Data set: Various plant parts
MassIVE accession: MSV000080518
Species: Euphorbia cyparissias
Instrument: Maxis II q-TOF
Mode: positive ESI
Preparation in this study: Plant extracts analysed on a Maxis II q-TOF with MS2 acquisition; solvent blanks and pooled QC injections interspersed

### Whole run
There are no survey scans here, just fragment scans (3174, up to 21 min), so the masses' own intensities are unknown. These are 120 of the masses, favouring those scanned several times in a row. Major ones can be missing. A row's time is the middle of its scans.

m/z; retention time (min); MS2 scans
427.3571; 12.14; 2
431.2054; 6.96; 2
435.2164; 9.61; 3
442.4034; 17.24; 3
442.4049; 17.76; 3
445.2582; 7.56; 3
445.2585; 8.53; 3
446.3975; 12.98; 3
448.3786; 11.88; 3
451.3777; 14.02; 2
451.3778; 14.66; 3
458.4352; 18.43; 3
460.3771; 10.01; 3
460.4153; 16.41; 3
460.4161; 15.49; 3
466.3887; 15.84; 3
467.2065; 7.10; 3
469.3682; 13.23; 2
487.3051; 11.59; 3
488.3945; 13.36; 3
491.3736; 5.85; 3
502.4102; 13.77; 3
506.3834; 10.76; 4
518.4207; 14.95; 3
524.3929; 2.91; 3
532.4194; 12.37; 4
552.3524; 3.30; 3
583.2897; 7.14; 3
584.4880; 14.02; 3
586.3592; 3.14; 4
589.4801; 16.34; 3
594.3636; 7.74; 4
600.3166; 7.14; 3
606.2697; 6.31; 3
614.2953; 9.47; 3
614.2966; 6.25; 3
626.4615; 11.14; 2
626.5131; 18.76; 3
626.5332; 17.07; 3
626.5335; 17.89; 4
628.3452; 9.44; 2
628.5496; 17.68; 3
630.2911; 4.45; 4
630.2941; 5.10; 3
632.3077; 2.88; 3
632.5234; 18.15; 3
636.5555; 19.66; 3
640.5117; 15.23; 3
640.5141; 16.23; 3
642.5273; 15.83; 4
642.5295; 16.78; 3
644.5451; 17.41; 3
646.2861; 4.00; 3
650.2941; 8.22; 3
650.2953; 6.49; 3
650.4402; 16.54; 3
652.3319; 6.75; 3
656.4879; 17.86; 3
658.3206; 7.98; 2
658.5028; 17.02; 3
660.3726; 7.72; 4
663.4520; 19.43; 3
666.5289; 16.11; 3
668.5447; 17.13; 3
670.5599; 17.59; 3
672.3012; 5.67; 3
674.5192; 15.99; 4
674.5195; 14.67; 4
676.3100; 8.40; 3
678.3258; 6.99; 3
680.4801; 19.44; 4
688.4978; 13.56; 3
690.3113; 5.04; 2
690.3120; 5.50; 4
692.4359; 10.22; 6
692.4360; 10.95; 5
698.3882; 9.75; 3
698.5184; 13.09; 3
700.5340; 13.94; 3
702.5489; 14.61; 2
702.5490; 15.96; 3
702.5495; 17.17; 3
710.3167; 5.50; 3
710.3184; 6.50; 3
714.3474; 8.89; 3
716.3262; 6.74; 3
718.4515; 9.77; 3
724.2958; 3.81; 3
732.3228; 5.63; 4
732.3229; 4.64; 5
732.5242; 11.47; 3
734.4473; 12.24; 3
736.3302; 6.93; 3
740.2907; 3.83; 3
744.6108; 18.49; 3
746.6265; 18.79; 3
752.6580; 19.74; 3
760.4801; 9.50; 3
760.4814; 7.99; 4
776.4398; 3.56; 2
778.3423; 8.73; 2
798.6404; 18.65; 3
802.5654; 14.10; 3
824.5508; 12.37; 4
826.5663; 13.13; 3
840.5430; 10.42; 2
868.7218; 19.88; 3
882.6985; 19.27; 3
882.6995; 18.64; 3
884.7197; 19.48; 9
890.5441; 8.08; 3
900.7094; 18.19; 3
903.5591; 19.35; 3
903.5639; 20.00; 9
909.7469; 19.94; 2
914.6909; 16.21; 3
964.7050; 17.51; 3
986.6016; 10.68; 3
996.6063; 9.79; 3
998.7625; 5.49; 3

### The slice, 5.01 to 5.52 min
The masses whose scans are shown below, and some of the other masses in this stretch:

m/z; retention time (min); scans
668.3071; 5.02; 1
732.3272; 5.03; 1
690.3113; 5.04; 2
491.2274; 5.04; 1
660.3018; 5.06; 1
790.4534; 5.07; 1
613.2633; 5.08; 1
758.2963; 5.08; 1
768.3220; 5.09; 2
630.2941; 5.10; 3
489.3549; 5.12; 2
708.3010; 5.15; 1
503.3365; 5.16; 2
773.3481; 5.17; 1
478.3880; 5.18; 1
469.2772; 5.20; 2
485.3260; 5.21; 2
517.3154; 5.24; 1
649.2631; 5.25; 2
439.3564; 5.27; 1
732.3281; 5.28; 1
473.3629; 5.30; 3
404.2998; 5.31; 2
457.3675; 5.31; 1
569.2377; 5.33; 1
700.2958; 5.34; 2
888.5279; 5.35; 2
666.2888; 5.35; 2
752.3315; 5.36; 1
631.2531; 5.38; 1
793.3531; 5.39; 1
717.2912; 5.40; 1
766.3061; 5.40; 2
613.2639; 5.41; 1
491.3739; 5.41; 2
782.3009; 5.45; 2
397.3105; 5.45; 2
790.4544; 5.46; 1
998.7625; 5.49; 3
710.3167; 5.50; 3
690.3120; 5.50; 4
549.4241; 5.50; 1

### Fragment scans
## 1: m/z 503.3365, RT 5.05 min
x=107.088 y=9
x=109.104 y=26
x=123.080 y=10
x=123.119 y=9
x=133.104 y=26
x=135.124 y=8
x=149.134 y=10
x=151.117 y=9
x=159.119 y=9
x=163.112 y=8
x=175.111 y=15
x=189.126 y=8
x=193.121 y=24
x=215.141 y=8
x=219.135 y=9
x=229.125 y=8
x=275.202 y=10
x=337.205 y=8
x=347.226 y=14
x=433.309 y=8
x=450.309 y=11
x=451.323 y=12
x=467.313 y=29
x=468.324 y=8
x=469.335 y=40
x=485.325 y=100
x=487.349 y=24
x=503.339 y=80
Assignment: Ion formula C30H47O6+; adduct and structure open. Estimated probability 0.99.
Fragment ions:
503.339: C30H47O6+ precursor
485.325: C30H45O5+ (H2O lost)
467.313: C30H43O4+ (2 H2O lost)
275.202: C18H27O2+
219.135: C14H19O2+
215.141: C15H19O+
193.121: C12H17O2+
189.126: C13H17O+
175.111: C12H15O+
163.112: C11H15O+
149.134: C11H17+
123.080: C8H11O+

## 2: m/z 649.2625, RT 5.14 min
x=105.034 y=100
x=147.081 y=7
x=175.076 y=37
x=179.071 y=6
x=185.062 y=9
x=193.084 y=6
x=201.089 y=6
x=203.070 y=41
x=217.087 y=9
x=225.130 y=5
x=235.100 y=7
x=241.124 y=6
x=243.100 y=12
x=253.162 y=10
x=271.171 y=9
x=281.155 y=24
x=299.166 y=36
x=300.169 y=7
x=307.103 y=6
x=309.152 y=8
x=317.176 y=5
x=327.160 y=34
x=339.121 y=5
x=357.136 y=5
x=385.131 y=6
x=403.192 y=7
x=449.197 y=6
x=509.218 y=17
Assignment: Tentative composition C36H41O11+. Estimated probability 0.84.
Fragment ions:
509.218: C29H33O8+
385.131: C21H21O7+
339.121: C20H19O5+
327.160: C20H23O4+
317.176: C19H25O4+
309.152: C13H25O8+
307.103: C12H19O9+
281.155: C19H21O2+
271.171: C18H23O2+
253.162: C11H25O6+
243.100: C15H15O3+
241.124: C16H17O2+
225.130: C16H17O+
217.087: C13H13O3+
203.070: C12H11O3+
201.089: C13H13O2+
193.084: C11H13O3+
179.071: C10H11O3+
175.076: C11H11O2+
147.081: C10H11O+
105.034: C7H5O+

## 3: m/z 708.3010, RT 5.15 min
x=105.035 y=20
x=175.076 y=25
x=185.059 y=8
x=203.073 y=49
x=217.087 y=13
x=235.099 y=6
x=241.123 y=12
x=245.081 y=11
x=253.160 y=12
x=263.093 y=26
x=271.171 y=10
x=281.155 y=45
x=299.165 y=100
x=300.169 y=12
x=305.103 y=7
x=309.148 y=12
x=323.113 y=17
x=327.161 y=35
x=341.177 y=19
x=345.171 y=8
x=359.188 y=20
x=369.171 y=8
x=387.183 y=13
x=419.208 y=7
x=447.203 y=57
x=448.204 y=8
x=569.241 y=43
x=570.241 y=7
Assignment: Ion formula C38H46NO12+; adduct and structure open. Estimated probability 0.91.
Fragment ions:
570.241: C34H36NO7+
569.241: C31H37O10+
447.203: C24H31O8+
323.113: C16H19O7+
309.148: C20H21O3+
305.103: C16H17O6+
299.165: C19H23O3+
281.155: C19H21O2+
271.171: C18H23O2+
253.160: C18H21O+
245.081: C14H13O4+
241.123: C16H17O2+
217.087: C13H13O3+
185.059: C12H9O2+
175.076: C11H11O2+
105.035: C7H5O+

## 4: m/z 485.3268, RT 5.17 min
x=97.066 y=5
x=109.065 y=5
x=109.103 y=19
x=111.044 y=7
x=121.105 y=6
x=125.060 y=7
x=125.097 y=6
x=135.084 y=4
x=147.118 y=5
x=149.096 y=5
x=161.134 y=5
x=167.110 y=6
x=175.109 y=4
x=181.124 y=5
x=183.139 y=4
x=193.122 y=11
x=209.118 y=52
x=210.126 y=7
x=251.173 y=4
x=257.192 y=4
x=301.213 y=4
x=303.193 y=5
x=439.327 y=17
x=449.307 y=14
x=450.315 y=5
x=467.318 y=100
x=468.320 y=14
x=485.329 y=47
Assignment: Ion formula C30H45O5+; adduct and structure open. Estimated probability 0.94.
Fragment ions:
485.329: C30H45O5+ precursor
467.318: C30H43O4+ (H2O lost)
449.307: C30H41O3+ (2 H2O lost)
303.193: C19H27O3+
209.118: C12H17O3+
193.122: C12H17O2+
149.096: C10H13O+
147.118: C11H15+
125.097: C8H13O+
125.060: C7H9O2+
111.044: C6H7O2+
109.065: C7H9O+
97.066: C6H9O+

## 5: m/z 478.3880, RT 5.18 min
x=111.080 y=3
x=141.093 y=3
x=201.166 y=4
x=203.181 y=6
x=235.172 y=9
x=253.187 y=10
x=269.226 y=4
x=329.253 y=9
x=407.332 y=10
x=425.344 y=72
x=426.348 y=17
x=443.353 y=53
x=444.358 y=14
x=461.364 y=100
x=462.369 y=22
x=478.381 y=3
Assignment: C29H52NO4+; most likely C29H48O4 as [M+NH4]+. No structure assigned. Estimated probability 0.95.
Fragment ions:
461.364: C29H49O4+ (NH3 lost)
443.353: C29H47O3+ (H2O + NH3 lost)
425.344: C29H45O2+ (2 H2O + NH3 lost)
407.332: C29H43O+
235.172: C15H23O2+
203.181: C15H23+

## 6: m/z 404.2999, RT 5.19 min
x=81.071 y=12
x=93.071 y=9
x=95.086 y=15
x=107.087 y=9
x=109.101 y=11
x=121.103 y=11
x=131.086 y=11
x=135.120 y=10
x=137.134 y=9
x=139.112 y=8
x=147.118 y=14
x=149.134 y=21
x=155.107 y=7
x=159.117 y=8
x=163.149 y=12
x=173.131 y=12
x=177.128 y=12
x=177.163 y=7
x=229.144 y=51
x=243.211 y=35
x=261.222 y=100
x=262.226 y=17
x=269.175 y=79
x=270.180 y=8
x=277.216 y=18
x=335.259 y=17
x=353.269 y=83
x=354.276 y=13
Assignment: C21H42NO6+; most likely C21H38O6 as [M+NH4]+. No structure assigned. Estimated probability 0.90.
Fragment ions:
277.216: C18H29O2+
261.222: C18H29O+
243.211: C18H27+
229.144: C12H21O4+
177.163: C13H21+
177.128: C12H17O+
173.131: C13H17+
163.149: C12H19+
159.117: C12H15+
155.107: C9H15O2+
147.118: C11H15+
139.112: C9H15O+
137.134: C10H17+
131.086: C10H11+
109.101: C8H13+
107.087: C8H11+
95.086: C7H11+
93.071: C7H9+
81.071: C6H9+

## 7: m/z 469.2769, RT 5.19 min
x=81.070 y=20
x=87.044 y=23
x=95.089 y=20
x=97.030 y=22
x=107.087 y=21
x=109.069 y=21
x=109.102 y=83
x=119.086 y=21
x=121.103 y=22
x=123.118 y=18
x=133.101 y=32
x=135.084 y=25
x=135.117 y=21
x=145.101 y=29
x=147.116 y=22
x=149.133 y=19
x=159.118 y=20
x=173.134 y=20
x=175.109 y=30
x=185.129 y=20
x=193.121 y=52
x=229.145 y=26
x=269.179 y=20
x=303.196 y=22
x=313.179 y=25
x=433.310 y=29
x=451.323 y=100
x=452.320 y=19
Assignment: Fragments with one fitting formula: 149.133 C11H17+, 135.117 C10H15+, 123.118 C9H15+, 109.102 C8H13+, 107.087 C8H11+, 97.030 C5H5O2+, 87.044 C4H7O2+, 81.070 C6H9+. No confident formula. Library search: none.

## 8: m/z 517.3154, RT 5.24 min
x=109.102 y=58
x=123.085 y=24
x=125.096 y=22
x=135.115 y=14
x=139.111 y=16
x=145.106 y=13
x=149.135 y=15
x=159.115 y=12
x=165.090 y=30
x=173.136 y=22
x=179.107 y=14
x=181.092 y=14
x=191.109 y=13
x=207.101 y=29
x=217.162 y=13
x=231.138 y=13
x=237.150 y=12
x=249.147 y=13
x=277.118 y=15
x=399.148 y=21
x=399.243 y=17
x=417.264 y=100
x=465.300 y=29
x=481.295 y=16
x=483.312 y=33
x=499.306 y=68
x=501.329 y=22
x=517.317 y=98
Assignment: Tentative composition C30H45O7+. Estimated probability 0.85.
Fragment ions:
517.317: C30H45O7+ precursor
499.306: C30H43O6+ (H2O lost)
481.295: C30H41O5+ (2 H2O lost)
417.264: C25H37O5+
249.147: C15H21O3+
237.150: C14H21O3+
231.138: C15H19O2+
207.101: C12H15O3+
179.107: C11H15O2+
165.090: C10H13O2+
159.115: C12H15+
139.111: C9H15O+
135.115: C10H15+
125.096: C8H13O+
109.102: C8H13+

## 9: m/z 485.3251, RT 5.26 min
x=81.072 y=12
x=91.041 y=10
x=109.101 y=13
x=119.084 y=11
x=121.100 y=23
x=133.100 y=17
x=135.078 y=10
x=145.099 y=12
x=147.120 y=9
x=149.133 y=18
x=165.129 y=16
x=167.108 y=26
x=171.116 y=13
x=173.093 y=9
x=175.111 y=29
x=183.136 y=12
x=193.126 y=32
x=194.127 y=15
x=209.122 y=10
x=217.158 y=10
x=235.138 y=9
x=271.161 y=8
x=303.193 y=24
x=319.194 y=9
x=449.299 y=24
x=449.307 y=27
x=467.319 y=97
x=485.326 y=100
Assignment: Tentative composition C30H45O5+. Estimated probability 0.81.
Fragment ions:
485.326: C30H45O5+ precursor
467.319: C30H43O4+ (H2O lost)
449.307: C30H41O3+ (2 H2O lost)
449.299: C30H41O3+ (2 H2O lost)
303.193: C19H27O3+
217.158: C15H21O+
183.136: C11H19O2+
175.111: C12H15O+
171.116: C13H15+
167.108: C10H15O2+
149.133: C11H17+
145.099: C11H13+
119.084: C9H11+
109.101: C8H13+

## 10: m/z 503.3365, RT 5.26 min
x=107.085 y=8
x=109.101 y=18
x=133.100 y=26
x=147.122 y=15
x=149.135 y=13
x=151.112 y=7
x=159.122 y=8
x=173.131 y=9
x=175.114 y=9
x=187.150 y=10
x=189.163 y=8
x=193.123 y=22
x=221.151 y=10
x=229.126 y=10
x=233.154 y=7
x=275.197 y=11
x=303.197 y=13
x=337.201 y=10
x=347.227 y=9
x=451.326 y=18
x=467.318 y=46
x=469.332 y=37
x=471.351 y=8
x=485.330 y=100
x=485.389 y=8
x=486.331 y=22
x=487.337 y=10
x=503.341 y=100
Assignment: Ion formula C30H47O6+; adduct and structure open. Estimated probability 0.99.
Fragment ions:
503.341: C30H47O6+ precursor
485.330: C30H45O5+ (H2O lost)
467.318: C30H43O4+ (2 H2O lost)
337.201: C19H29O5+
303.197: C19H27O3+
275.197: C18H27O2+
233.154: C15H21O2+
221.151: C14H21O2+
193.123: C12H17O2+
189.163: C14H21+
187.150: C14H19+
173.131: C13H17+
151.112: C10H15O+
109.101: C8H13+
107.085: C8H11+

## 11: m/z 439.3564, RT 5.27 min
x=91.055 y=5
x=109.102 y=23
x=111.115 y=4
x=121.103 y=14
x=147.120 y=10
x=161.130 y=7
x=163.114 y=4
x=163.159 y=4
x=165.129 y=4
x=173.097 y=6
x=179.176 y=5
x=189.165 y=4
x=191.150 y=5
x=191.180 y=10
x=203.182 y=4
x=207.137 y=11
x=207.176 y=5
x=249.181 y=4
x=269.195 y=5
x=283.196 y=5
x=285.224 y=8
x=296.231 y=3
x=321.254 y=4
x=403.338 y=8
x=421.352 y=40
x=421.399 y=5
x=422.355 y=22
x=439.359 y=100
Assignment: Tentative composition C30H47O2+.

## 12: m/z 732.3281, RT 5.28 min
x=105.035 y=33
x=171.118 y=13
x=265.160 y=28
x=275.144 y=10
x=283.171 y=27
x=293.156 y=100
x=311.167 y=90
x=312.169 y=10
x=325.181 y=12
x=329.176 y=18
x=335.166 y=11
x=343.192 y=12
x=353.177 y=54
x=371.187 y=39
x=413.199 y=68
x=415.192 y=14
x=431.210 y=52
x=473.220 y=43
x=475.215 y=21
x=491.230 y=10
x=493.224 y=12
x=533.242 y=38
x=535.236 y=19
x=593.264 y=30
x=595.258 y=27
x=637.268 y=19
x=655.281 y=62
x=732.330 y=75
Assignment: Ion formula C37H50NO14+; adduct and structure open. Estimated probability 1.00.
Fragment ions:
732.330: C37H50NO14+ precursor
637.268: C35H41O11+
595.258: C33H39O10+
593.264: C30H41O12+
533.242: C28H37O10+
325.181: C21H25O3+
283.171: C19H23O2+
275.144: C20H19O+
265.160: C19H21O+
171.118: C13H15+
105.035: C7H5O+

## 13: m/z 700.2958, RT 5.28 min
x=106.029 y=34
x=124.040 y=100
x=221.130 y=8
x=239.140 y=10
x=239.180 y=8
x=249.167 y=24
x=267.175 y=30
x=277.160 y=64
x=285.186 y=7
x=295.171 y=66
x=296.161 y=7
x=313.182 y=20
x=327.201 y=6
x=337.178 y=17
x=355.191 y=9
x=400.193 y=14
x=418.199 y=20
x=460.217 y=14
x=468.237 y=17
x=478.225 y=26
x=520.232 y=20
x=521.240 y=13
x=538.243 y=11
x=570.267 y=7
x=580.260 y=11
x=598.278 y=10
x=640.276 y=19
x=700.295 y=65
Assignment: Tentative composition C36H46NO13+. Estimated probability 0.82.
Fragment ions:
700.295: C36H46NO13+ precursor
640.276: C34H42NO11+ (C2H4O2 lost)
570.267: C31H40NO9+
538.243: C30H36NO8+
521.240: C27H37O10+
520.232: C30H34NO7+
460.217: C21H34NO10+
418.199: C26H28NO4+
337.178: C22H25O3+
327.201: C14H31O8+
295.171: C20H23O2+
285.186: C19H25O2+
277.160: C20H21O+
267.175: C19H23O+
249.167: C12H25O5+
239.180: C18H23+
239.140: C17H19O+
221.130: C17H17+
124.040: C6H6NO2+
106.029: C6H4NO+

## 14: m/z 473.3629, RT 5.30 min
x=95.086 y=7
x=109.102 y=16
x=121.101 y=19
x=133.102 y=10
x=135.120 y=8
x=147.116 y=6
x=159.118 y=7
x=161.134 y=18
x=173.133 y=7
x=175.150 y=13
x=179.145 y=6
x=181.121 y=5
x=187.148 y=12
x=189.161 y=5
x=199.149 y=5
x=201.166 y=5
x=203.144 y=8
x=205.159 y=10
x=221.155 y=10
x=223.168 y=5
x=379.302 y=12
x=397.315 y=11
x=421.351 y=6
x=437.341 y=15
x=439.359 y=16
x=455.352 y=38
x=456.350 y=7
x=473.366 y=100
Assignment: Ion formula C30H49O4+; adduct and structure open. Estimated probability 1.00.
Fragment ions:
473.366: C30H49O4+ precursor
455.352: C30H47O3+ (H2O lost)
437.341: C30H45O2+ (2 H2O lost)
379.302: C27H39O+
223.168: C14H23O2+
221.155: C14H21O2+
205.159: C14H21O+
203.144: C14H19O+
199.149: C15H19+
187.148: C14H19+
181.121: C11H17O2+
175.150: C13H19+
173.133: C13H17+
161.134: C12H17+
147.116: C11H15+
109.102: C8H13+
95.086: C7H11+

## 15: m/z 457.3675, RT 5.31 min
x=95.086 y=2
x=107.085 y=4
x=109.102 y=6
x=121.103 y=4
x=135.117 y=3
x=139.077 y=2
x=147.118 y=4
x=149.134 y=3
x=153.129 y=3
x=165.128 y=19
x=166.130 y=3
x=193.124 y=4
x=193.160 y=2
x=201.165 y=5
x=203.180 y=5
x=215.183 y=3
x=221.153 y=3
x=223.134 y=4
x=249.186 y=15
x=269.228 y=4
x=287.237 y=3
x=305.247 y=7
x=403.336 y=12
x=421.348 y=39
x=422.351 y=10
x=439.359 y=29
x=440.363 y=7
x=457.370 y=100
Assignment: Ion formula C30H49O3+; adduct and structure open. Estimated probability 1.00.
Fragment ions:
457.370: C30H49O3+ precursor
439.359: C30H47O2+ (H2O lost)
421.348: C30H45O+ (2 H2O lost)
403.336: C30H43+ (3 H2O lost)
305.247: C20H33O2+
287.237: C20H31O+
269.228: C20H29+
249.186: C16H25O2+
223.134: C13H19O3+
221.153: C14H21O2+
203.180: C15H23+
201.165: C15H21+
193.160: C13H21O+
193.124: C12H17O2+
165.128: C11H17O+
153.129: C10H17O+
147.118: C11H15+
139.077: C8H11O2+
135.117: C10H15+
109.102: C8H13+
107.085: C8H11+
95.086: C7H11+

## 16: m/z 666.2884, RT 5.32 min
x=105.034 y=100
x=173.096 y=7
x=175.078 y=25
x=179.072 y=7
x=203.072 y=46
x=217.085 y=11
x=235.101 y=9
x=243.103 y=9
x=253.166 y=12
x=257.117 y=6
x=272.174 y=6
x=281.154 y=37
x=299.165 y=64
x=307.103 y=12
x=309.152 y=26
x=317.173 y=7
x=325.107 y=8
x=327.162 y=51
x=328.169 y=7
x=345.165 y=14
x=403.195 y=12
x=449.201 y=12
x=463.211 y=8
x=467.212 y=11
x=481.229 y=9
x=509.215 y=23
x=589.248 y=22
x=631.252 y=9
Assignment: Tentative composition C34H45NNaO11+. This ion alone may not settle the call. Estimated probability 0.58.
Fragment ions:
327.162: C13H27O9+
299.165: C19H23O3+
253.166: C11H25O6+
243.103: C15H15O3+
173.096: C12H13O+
105.034: C7H5O+

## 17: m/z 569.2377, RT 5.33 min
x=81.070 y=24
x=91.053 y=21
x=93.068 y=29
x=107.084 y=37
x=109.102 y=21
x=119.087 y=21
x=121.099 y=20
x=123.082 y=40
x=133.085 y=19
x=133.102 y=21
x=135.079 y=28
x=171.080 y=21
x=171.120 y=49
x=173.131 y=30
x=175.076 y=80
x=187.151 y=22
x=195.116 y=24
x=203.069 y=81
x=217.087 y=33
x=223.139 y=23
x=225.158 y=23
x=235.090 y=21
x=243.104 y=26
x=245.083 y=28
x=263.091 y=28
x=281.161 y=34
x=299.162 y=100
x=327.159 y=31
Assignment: Tentative composition C31H37O10+. This scan alone may not settle the call. Estimated probability 0.82.
Fragment ions:
327.159: C20H23O4+
299.162: C19H23O3+
281.161: C12H25O7+
263.091: C14H15O5+
245.083: C7H17O9+
243.104: C8H19O8+
217.087: C13H13O3+
203.069: C12H11O3+
195.116: C15H15+
175.076: C11H11O2+
173.131: C13H17+
171.080: C12H11O+
135.079: C9H11O+
123.082: C8H11O+
109.102: C8H13+
107.084: C8H11+
93.068: C7H9+
91.053: C7H7+
81.070: C6H9+
Candidates for C31H36O10 [M+H]+, with the chance of each:
staminol D, C=CC1C(OC(=O)c2ccccc2)C2C3(C)C=C(OC(C)=O)C(=O)C(C)(C)C3CC(OC(C)=O)C2(O)C(=O)C1(C)O (14%)
CC(=O)OC1C(=O)C2(C)C=CC3OCC3(OC(C)=O)C2C(OC(=O)c2ccccc2)C2(O)CC(O)C(C)=C1C2(C)C (5%)
something else (81%)

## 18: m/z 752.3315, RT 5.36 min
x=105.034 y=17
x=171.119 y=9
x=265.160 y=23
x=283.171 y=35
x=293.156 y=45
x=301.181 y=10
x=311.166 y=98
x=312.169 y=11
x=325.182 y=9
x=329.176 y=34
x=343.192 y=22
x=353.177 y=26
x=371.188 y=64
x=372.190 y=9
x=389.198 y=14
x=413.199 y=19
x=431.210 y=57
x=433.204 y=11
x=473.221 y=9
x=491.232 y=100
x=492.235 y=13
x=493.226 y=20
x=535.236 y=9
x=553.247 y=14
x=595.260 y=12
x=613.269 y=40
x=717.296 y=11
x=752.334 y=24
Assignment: Ion formula C40H50NO13+; adduct and structure open. Estimated probability 0.97.
Fragment ions:
752.334: C40H50NO13+ precursor
717.296: C40H45O12+ (H2O + NH3 lost)
613.269: C33H41O11+
553.247: C31H37O9+
301.181: C19H25O3+
283.171: C19H23O2+
265.160: C19H21O+
105.034: C7H5O+

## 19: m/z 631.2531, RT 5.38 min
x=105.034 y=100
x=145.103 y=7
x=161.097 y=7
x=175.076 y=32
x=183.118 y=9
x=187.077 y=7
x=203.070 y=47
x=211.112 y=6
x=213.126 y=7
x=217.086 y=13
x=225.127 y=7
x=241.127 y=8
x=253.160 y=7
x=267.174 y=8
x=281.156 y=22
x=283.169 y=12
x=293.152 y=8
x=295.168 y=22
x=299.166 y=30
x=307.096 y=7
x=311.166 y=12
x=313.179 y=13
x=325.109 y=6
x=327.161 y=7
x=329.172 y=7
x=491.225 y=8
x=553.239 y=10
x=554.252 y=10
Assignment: Tentative composition C36H39O10+. This ion alone may not settle the call. Estimated probability 0.82.
Fragment ions:
329.172: C20H25O4+
313.179: C20H25O3+
307.096: C19H15O4+
295.168: C20H23O2+
293.152: C20H21O2+
283.169: C19H23O2+
281.156: C12H25O7+
267.174: C19H23O+
253.160: C18H21O+
241.127: C9H21O7+
225.127: C16H17O+
217.086: C13H13O3+
213.126: C15H17O+
211.112: C15H15O+
203.070: C12H11O3+
183.118: C14H15+
175.076: C11H11O2+
161.097: C11H13O+
105.034: C7H5O+

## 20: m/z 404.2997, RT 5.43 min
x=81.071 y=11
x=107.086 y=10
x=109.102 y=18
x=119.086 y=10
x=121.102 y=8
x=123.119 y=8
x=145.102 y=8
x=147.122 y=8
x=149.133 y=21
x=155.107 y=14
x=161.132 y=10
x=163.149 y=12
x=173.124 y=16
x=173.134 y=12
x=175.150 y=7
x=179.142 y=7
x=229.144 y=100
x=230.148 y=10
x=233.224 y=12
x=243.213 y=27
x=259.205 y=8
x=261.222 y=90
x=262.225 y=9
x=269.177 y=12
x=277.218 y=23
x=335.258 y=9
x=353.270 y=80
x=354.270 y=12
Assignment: C21H42NO6+; most likely C21H38O6 as [M+NH4]+. No structure assigned. Estimated probability 0.88.
Fragment ions:
277.218: C18H29O2+
261.222: C18H29O+
259.205: C18H27O+
229.144: C12H21O4+
179.142: C12H19O+
175.150: C13H19+
173.134: C13H17+
163.149: C12H19+
161.132: C12H17+
155.107: C9H15O2+
149.133: C11H17+
145.102: C11H13+
119.086: C9H11+
109.102: C8H13+
107.086: C8H11+
81.071: C6H9+

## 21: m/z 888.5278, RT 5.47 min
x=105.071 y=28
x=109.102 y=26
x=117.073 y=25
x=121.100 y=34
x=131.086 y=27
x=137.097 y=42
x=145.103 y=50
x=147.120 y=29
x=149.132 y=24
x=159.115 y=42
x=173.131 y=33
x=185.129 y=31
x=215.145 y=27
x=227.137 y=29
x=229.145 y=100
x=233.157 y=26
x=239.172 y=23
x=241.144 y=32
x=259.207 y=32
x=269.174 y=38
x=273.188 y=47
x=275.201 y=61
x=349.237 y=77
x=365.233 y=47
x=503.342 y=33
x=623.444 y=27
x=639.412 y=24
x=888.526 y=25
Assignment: Fragments with one fitting formula: 137.097 C9H13O+, 109.102 C8H13+. No confident formula. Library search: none.

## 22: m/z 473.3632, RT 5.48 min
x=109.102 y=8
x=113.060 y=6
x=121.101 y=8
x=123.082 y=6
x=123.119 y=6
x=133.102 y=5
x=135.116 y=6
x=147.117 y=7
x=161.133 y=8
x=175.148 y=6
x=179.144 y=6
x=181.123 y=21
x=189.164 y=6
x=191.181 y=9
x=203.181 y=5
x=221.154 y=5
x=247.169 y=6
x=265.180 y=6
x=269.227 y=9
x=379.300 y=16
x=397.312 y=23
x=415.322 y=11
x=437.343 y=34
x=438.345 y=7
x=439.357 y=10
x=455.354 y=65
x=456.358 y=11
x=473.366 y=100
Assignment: Ion formula C30H49O4+; adduct and structure open. Estimated probability 1.00.
Fragment ions:
473.366: C30H49O4+ precursor
455.354: C30H47O3+ (H2O lost)
437.343: C30H45O2+ (2 H2O lost)
415.322: C27H43O3+ (C3H6O lost)
397.312: C27H41O2+ (C3H8O2 lost)
379.300: C27H39O+
269.227: C20H29+
265.180: C16H25O3+
247.169: C16H23O2+
221.154: C14H21O2+
203.181: C15H23+
191.181: C14H23+
189.164: C14H21+
181.123: C11H17O2+
179.144: C12H19O+
175.148: C13H19+
161.133: C12H17+
147.117: C11H15+
135.116: C10H15+
123.082: C8H11O+
113.060: C6H9O2+
109.102: C8H13+

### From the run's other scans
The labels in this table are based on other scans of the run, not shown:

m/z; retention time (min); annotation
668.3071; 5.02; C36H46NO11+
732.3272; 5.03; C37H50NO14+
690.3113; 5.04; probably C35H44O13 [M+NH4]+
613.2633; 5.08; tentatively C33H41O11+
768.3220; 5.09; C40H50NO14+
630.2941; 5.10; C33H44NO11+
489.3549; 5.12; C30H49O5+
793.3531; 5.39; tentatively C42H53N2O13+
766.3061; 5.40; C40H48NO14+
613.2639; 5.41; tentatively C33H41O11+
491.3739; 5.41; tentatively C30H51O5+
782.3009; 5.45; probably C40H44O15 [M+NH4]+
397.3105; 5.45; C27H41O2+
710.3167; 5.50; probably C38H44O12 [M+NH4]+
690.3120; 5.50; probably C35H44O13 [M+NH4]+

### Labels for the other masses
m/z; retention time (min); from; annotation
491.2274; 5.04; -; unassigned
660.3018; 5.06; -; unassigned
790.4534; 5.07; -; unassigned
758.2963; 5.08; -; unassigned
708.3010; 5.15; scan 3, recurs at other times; C38H46NO12+ (perhaps background, or a peak's tail)
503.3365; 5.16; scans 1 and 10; C30H47O6+
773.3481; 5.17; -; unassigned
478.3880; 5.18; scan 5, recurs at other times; probably C29H48O4 [M+NH4]+ (perhaps background, or a peak's tail)
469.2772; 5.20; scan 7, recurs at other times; unassigned (perhaps background, or a peak's tail)
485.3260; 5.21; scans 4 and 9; C30H45O5+
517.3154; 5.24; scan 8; tentatively C30H45O7+
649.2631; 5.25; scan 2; tentatively C36H41O11+
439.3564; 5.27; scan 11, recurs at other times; tentatively C30H47O2+ (perhaps background, or a peak's tail)
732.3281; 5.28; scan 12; C37H50NO14+
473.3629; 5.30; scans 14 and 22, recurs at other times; C30H49O4+ (perhaps background, or a peak's tail)
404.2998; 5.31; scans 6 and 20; probably C21H38O6 [M+NH4]+
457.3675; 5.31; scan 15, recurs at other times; C30H49O3+ (perhaps background, or a peak's tail)
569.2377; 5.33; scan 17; tentatively C31H37O10+
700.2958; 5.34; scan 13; tentatively C36H46NO13+
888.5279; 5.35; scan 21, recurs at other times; unassigned (perhaps background, or a peak's tail)
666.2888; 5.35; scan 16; tentatively C34H45NNaO11+
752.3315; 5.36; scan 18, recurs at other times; C40H50NO13+ (perhaps background, or a peak's tail)
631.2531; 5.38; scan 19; tentatively C36H39O10+
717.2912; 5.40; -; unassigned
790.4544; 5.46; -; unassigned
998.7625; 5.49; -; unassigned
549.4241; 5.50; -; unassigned